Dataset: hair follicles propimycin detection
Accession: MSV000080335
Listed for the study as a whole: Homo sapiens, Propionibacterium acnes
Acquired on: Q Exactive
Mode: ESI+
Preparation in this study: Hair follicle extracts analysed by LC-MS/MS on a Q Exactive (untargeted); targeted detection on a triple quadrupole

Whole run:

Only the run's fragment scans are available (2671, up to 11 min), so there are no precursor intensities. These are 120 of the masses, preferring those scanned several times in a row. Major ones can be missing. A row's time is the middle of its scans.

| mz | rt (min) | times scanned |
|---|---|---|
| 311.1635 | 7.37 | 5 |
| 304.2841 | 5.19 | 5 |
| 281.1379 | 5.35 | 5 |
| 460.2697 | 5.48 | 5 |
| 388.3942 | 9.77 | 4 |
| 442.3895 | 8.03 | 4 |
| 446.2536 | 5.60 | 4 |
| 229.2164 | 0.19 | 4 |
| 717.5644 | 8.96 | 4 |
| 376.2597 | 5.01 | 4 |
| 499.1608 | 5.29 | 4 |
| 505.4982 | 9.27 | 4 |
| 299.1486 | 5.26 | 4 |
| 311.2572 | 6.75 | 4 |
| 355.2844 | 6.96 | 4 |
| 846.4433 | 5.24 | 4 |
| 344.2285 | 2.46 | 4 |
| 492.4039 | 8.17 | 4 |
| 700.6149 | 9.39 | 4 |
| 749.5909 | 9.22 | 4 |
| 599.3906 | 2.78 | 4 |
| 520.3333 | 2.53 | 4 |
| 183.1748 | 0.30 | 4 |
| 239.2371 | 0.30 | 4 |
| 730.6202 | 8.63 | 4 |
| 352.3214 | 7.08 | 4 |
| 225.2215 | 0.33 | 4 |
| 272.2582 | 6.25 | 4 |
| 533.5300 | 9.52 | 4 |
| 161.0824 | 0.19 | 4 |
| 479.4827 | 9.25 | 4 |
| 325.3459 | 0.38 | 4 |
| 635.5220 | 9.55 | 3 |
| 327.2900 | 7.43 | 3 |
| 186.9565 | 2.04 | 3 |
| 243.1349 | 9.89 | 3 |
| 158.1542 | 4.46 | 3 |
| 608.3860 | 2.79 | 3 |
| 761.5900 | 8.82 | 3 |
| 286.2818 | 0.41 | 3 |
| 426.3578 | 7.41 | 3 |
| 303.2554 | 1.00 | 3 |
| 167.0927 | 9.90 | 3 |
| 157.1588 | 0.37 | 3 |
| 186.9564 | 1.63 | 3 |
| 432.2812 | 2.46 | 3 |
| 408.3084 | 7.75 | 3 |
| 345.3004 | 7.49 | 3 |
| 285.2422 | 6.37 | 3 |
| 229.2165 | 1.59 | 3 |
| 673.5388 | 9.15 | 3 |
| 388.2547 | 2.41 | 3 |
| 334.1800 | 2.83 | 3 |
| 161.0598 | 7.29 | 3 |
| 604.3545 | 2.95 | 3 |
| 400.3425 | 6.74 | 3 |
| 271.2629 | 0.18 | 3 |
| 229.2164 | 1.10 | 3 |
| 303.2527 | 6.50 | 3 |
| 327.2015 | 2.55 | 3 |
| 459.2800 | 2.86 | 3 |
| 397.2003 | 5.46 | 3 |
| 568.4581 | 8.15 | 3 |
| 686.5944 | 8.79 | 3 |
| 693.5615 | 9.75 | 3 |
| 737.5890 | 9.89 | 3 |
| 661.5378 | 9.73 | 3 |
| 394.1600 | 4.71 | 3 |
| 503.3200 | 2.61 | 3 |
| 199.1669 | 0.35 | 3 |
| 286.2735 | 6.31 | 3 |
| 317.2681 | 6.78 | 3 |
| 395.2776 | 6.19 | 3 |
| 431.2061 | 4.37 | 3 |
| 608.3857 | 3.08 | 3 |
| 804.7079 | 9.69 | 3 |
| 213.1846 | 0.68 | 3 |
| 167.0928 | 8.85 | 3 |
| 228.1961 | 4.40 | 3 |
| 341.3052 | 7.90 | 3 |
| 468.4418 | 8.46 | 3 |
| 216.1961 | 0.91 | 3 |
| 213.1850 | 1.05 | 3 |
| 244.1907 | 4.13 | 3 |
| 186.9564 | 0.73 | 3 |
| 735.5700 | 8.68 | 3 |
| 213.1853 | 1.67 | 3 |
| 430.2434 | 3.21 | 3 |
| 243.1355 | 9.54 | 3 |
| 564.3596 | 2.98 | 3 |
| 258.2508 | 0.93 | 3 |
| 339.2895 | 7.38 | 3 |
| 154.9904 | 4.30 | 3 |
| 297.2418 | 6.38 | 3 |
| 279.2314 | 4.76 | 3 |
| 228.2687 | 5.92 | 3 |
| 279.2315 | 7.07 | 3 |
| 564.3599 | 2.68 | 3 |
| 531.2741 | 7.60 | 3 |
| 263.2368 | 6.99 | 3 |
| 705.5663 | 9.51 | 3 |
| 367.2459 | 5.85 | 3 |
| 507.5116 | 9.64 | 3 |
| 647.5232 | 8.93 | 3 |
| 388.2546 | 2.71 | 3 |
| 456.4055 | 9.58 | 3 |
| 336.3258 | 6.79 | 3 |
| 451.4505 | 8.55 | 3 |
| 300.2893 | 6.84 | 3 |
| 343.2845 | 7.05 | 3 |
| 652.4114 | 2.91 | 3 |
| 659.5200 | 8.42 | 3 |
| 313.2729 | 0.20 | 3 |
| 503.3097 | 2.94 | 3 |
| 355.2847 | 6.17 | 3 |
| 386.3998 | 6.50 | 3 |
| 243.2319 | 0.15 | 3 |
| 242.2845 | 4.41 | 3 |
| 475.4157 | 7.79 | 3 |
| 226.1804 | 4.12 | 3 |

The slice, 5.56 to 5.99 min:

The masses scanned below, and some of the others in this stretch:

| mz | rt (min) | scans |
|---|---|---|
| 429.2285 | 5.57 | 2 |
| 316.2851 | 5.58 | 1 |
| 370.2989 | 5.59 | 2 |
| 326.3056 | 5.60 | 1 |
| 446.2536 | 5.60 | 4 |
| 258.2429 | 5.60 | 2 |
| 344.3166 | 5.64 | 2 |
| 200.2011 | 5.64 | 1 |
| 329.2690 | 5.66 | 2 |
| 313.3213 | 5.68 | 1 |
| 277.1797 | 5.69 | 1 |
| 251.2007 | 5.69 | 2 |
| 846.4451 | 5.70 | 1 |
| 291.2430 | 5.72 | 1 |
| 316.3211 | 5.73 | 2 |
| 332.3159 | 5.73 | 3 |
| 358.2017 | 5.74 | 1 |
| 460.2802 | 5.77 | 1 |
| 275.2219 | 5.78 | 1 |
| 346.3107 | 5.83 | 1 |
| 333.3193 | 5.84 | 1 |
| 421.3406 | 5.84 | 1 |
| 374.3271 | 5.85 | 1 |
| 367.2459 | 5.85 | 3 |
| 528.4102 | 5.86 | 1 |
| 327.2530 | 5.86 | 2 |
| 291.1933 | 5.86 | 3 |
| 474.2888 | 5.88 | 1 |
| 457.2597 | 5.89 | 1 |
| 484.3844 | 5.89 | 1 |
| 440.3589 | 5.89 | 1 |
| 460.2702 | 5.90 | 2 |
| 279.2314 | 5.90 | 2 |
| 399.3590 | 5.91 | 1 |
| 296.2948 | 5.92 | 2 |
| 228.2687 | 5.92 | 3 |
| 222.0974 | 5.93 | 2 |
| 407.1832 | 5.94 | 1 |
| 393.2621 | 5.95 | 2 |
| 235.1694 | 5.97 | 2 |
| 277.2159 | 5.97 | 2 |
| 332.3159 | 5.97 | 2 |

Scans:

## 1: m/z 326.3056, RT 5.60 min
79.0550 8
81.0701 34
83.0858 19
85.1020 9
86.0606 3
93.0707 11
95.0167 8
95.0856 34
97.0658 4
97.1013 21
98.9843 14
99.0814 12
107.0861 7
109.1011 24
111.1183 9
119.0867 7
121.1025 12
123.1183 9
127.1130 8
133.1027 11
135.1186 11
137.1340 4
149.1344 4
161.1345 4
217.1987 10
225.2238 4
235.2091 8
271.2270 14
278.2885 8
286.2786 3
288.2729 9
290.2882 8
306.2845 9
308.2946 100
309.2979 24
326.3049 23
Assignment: Ion C20H40NO2+, likely [M+H]+ of C20H39NO2; structure open.
Fragment ions: 79.0550 C6H7+; 81.0701 C6H9+; 83.0858 C6H11+; 85.1020 C6H13+; 93.0707 C7H9+; 95.0856 C7H11+; 97.1013 C7H13+; 99.0814 C6H11O+; 107.0861 C8H11+; 109.1011 C8H13+; 308.2946 C20H38NO+; 326.3049 precursor

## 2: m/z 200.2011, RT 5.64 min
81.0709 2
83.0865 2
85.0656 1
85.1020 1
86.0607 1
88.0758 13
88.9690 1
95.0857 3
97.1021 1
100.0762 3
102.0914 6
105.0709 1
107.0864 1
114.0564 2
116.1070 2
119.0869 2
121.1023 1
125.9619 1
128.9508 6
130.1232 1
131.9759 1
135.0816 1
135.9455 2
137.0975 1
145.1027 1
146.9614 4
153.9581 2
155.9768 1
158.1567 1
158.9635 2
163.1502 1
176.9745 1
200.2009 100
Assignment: Ion C12H26NO+, likely [M+H]+ of C12H25NO; structure open.
Fragment ions: 81.0709 C6H9+; 83.0865 C6H11+; 85.0656 C5H9O+; 85.1020 C6H13+; 86.0607 C4H8NO+; 88.0758 C4H10NO+; 95.0857 C7H11+; 97.1021 C7H13+; 100.0762 C5H10NO+; 102.0914 C5H12NO+; 107.0864 C8H11+; 116.1070 C6H14NO+; 130.1232 C7H16NO+; 200.2009 precursor

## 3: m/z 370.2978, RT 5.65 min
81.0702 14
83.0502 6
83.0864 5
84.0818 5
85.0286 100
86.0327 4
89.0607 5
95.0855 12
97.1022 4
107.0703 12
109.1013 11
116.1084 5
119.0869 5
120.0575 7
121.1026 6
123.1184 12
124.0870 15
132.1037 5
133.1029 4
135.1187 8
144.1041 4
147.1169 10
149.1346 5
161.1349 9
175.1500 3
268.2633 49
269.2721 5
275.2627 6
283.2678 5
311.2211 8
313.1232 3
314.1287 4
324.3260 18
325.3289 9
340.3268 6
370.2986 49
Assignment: Ion formula probably C21H40NO4+. This scan alone may not settle the call.
Fragment ions: 81.0702 C6H9+; 83.0502 C5H7O+; 83.0864 C6H11+; 84.0818 C5H10N+; 85.0286 C4H5O2+; 95.0855 C7H11+; 97.1022 C7H13+; 107.0703 C4H11O3+; 109.1013 C8H13+; 147.1169 C11H15+; 268.2633 C17H34NO+; 311.2211 C18H31O4+; 370.2986 precursor

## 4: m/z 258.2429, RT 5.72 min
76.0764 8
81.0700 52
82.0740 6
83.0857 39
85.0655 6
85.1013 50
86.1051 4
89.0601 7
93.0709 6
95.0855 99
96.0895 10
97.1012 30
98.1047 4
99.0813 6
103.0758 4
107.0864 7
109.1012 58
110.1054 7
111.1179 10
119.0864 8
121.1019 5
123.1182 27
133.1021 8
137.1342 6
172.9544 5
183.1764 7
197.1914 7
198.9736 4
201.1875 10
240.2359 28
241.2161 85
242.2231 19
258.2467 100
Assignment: Level 3: related to the [M+H]+ ion of Heptadecanoyl Ethanolamide, CCCCCCCCCCCCCCCCC(=O)NCCO, with -C4H8 (-56.0626 Da). So [M+H]+ of C15H31NO2. Most simply C4H8 fewer (shorter chain), position undetermined. The scaffold is a hypothesis.
Fragment ions: 76.0764 C3H10NO+; 81.0700 C6H9+; 83.0857 C6H11+; 85.0655 C5H9O+; 85.1013 C6H13+; 93.0709 C7H9+; 95.0855 C7H11+; 97.1012 C7H13+; 107.0864 C8H11+; 109.1012 C8H13+; 111.1179 C8H15+; 197.1914 C13H25O+; 241.2161 C15H29O2+

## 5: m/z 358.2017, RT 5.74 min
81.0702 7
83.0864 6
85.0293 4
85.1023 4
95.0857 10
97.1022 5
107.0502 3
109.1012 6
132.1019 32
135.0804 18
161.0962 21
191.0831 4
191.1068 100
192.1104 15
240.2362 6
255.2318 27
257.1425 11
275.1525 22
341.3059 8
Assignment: Ion formula C21H28NO4+; adduct and structure open.
Fragment ions: 81.0702 C6H9+; 83.0864 C6H11+; 85.0293 C4H5O2+; 95.0857 C7H11+; 97.1022 C7H13+; 109.1012 C8H13+; 135.0804 C9H11O+; 161.0962 C11H13O+; 191.1068 C12H15O2+; 257.1425 C16H19NO2+•; 275.1525 C16H21NO3+•

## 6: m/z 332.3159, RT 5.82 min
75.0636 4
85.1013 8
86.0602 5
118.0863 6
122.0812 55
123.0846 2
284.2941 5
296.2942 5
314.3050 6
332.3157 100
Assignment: Ion C19H42NO3+, likely [M+H]+ of C19H41NO3; structure open.
Ranked candidates for C19H41NO3 [M+H]+: CCCCCCCCCCCCCCC[N+]([O-])(CCO)CCO (in silico) (19%); something else (81%)
Fragment ions: 85.1013 C6H13+; 86.0602 C4H8NO+; 118.0863 C5H12NO2+; 122.0812 C4H12NO3+; 284.2941 C18H38NO+; 296.2942 C19H38NO+; 314.3050 C19H40NO2+; 332.3157 precursor

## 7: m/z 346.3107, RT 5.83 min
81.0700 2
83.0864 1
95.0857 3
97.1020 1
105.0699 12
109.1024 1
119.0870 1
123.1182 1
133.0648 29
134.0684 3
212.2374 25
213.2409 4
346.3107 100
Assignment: Ion C23H40NO+, likely [M]+ of C23H40NO; structure open.
Ranked candidates for C23H40NO [M]+: CCCCCCCCCCCC[N+](C)(C)Cc1ccc(C(C)=O)cc1 (in silico) (18%); something else (82%)
Fragment ions: 81.0700 C6H9+; 95.0857 C7H11+; 105.0699 C8H9+; 133.0648 C9H9O+; 212.2374 C14H30N+; 346.3107 precursor

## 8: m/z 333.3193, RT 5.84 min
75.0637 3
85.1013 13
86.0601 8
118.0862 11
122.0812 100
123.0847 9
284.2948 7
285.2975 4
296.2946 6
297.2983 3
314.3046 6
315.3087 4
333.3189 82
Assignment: Ion C19H42NO3+, likely [M+H]+ of C19H41NO3; structure open. What was isolated is the M+1 isotope of that ion.

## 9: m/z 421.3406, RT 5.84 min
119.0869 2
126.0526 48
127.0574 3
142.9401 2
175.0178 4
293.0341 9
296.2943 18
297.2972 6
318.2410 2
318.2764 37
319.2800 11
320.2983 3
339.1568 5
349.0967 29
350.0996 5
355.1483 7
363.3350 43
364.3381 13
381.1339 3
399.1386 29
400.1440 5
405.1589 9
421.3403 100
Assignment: Ion C23H46N2NaO3+, likely [M+Na]+ of C23H46N2O3; structure open.
Ranked candidates for C23H46N2O3 [M+Na]+: pendecamaine, CCCCCCCCCCCCCCCC(=O)NCCC[N+](C)(C)CC(=O)[O-] (46%); CCCCCCCCC(CCCCCC)C([O-])=NCCC[N+](C)(C)CC(=O)O (5%); something else (49%)
Fragment ions: 126.0526 C4H9NNaO2+; 296.2943 C19H38NO+; 318.2410 C18H33NNaO2+; 318.2764 C19H37NNaO+; 421.3403 precursor

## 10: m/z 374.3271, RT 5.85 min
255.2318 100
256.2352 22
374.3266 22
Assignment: Ion formula probably C21H44NO4+.
Ranked candidates for C21H44NO4 [M]+: bis(2-hydroxyethyl)-methyl-(2-tetradecanoyloxyethyl)azanium, CCCCCCCCCCCCCC(=O)OCC[N+](C)(CCO)CCO (10%); something else (90%)
Fragment ions: 255.2318 C16H31O2+; 374.3266 precursor

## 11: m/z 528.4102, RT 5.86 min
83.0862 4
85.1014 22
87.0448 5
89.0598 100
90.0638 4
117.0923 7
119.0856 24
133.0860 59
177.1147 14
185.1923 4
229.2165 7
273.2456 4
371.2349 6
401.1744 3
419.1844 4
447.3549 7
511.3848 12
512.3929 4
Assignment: Tentatively CCCCCCCCCCOCCOCCOCCOCCOCCOCCOCCOCCO or a related isomer (C26H54O9, [M+NH4]+). Class: Organooxygen compounds.
Fragment ions: 83.0862 C6H11+; 85.1014 C6H13+; 87.0448 C4H7O2+; 89.0598 C4H9O2+; 119.0856 C9H11+; 133.0860 C6H13O3+; 177.1147 C11H15NO+•; 229.2165 C14H29O2+; 511.3848 C26H55O9+

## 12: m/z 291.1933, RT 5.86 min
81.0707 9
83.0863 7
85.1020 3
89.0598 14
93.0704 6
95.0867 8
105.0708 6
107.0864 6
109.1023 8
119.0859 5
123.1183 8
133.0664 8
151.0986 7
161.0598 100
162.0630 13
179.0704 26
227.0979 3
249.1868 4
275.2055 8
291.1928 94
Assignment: Low-mass fragments fit 109.1023 C8H13+, 107.0864 C8H11+, 93.0704 C7H9+, 89.0598 C4H9O2+, 83.0863 C6H11+, 81.0707 C6H9+. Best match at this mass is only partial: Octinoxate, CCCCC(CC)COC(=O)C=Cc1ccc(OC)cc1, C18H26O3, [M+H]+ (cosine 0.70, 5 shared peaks).

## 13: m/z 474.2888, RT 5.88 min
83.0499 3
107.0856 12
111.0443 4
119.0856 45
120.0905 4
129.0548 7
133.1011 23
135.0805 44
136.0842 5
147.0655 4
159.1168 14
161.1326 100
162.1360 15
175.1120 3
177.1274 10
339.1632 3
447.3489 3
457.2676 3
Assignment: Ion C27H40NO6+, likely [M+NH4]+ of C27H36O6; structure open.
Fragment ions: 107.0856 C8H11+; 111.0443 C6H7O2+; 119.0856 C9H11+; 129.0548 C6H9O3+; 133.1011 C10H13+; 135.0805 C9H11O+; 147.0655 C6H11O4+; 159.1168 C12H15+; 161.1326 C12H17+; 177.1274 C12H17O+

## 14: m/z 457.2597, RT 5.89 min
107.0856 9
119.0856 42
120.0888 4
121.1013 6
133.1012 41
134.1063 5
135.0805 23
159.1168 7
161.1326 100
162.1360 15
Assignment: Elutes with scan 13, and the two masses fit one molecule, C27H36O6, as [M+NH4]+ there and [M+H]+ here. That would make the ion C27H37O6+.
Fragment ions: 107.0856 C8H11+; 119.0856 C9H11+; 133.1012 C10H13+; 135.0805 C9H11O+; 159.1168 C12H15+; 161.1326 C12H17+

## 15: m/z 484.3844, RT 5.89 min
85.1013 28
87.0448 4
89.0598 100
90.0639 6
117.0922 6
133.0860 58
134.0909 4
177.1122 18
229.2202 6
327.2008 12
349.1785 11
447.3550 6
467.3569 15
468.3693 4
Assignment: Tentatively CCCCCCCCCCOCCOCCOCCOCCOCCOCCOCCO or a related isomer (C24H50O8, [M+NH4]+). Class: Organooxygen compounds.
Fragment ions: 85.1013 C6H13+; 87.0448 C4H7O2+; 89.0598 C4H9O2+; 133.0860 C6H13O3+; 177.1122 C8H17O4+; 327.2008 C14H31O8+; 467.3569 C24H51O8+

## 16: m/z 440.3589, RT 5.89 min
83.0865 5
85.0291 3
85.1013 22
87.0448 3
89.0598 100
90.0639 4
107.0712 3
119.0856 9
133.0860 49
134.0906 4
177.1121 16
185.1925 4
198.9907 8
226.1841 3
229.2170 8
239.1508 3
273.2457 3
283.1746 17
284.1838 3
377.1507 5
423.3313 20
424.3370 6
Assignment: Ion C22H50NO7+, likely [M+NH4]+ of C22H46O7; structure open. Class: Organooxygen compounds.
Ranked candidates for C22H46O7 [M+NH4]+: CCCCCCCCCCOCCOCCOCCOCCOCCOCCO (45%); CC(C)CCCCCCCOCCOCCOCCOCCOCCOCCO (6%); something else (49%)
Fragment ions: 83.0865 C6H11+; 85.1013 C6H13+; 89.0598 C4H9O2+; 119.0856 C9H11+; 133.0860 C6H13O3+; 177.1121 C8H17O4+; 229.2170 C14H29O2+; 283.1746 C12H27O7+; 423.3313 C22H47O7+

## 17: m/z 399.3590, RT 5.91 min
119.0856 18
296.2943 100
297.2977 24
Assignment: Elutes with scan 9, and together they fit one molecule, C23H46N2O3, as [M+Na]+ there and [M+H]+ here. Likely pendecamaine, CCCCCCCCCCCCCCCC(=O)NCCC[N+](C)(C)CC(=O)[O-] or a close isomer (C23H46N2O3, [M+H]+).
Fragment ions: 119.0856 C9H11+; 296.2943 C19H38NO+

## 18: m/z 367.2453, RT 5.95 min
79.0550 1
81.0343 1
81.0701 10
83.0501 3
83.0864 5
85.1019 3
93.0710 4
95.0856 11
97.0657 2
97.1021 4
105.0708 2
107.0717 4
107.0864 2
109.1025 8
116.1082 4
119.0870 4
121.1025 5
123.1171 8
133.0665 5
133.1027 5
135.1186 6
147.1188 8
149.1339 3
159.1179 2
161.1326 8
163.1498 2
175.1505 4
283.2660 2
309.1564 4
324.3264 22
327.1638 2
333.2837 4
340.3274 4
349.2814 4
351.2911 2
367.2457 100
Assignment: Ion formula probably C19H36NaO5+. This scan alone may not settle the call.

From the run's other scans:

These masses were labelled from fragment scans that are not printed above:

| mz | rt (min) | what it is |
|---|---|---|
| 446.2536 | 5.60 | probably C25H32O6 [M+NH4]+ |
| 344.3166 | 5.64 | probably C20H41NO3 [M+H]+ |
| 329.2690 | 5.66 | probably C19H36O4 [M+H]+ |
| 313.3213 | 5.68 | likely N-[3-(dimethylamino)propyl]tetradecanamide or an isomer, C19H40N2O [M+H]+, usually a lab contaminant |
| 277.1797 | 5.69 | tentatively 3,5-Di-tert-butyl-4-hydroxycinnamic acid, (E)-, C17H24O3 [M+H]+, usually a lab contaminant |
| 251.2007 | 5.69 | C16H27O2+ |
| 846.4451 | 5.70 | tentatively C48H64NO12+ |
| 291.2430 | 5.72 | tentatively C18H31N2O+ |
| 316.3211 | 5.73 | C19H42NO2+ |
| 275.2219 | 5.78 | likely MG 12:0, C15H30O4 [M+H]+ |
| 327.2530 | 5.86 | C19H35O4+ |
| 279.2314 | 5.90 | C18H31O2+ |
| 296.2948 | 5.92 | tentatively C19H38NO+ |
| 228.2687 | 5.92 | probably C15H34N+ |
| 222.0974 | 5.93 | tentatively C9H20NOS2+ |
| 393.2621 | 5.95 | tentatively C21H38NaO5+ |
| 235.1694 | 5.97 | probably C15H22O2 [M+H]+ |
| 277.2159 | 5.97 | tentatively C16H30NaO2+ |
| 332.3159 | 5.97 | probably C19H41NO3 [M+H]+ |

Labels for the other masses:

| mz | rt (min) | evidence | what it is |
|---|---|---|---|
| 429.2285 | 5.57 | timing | probably [M+H]+ of the molecule that gives 446.2536 (C25H32O6) |
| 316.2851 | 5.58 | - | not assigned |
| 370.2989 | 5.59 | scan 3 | tentatively C21H40NO4+ |
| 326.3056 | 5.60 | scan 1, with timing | probably [M+H-H2O]+ of the molecule that gives 344.3166 (C20H41NO3) |
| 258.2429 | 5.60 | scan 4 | probably C15H31NO2 [M+H]+ |
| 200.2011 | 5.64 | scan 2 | probably C12H25NO [M+H]+ |
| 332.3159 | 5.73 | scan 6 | probably C19H41NO3 [M+H]+ |
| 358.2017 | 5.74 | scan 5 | C21H28NO4+ |
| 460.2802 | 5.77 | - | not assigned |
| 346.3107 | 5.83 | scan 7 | probably C23H40NO [M]+ |
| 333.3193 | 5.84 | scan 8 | perhaps an isotope peak of C19H42NO3+ |
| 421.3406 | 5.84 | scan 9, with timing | probably [M+Na]+ of the molecule that gives 399.3590 (likely pendecamaine or an isomer), usually a lab contaminant |
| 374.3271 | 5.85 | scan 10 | tentatively C21H44NO4+ |
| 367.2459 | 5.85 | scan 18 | tentatively C19H36NaO5+ |
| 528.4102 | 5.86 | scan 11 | tentatively CCCCCCCCCCOCCOCCOCCOCCOCCOCCOCCOCCO or an isomer, C26H54O9 [M+NH4]+, usually a lab contaminant |
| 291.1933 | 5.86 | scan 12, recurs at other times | not assigned (perhaps background, or a peak's tail) |
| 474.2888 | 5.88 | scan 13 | probably C27H36O6 [M+NH4]+ |
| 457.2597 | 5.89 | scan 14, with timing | probably [M+H]+ of the molecule that gives 474.2888 (C27H36O6) |
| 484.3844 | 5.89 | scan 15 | tentatively CCCCCCCCCCOCCOCCOCCOCCOCCOCCOCCO or an isomer, C24H50O8 [M+NH4]+, usually a lab contaminant |
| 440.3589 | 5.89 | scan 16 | probably C22H46O7 [M+NH4]+ |
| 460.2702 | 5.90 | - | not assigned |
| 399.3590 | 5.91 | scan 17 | likely pendecamaine or an isomer, C23H46N2O3 [M+H]+, usually a lab contaminant |
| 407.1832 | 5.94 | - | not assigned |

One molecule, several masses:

- At 5.60 min, 2 masses probably come from one molecule, C25H32O6: 446.2536 [M+NH4]+ and 429.2285 [M+H]+.
- At 5.64 min, 2 masses probably come from one molecule, C20H41NO3: 344.3166 [M+H]+ and 326.3056 [M+H-H2O]+.
- At 5.88 min, 2 masses probably come from one molecule, C27H36O6: 474.2888 [M+NH4]+ and 457.2597 [M+H]+.
- At 5.91 min, 2 masses probably come from one molecule, likely pendecamaine or an isomer (C23H46N2O3), usually a lab contaminant: 399.3590 [M+H]+ and 421.3406 [M+Na]+.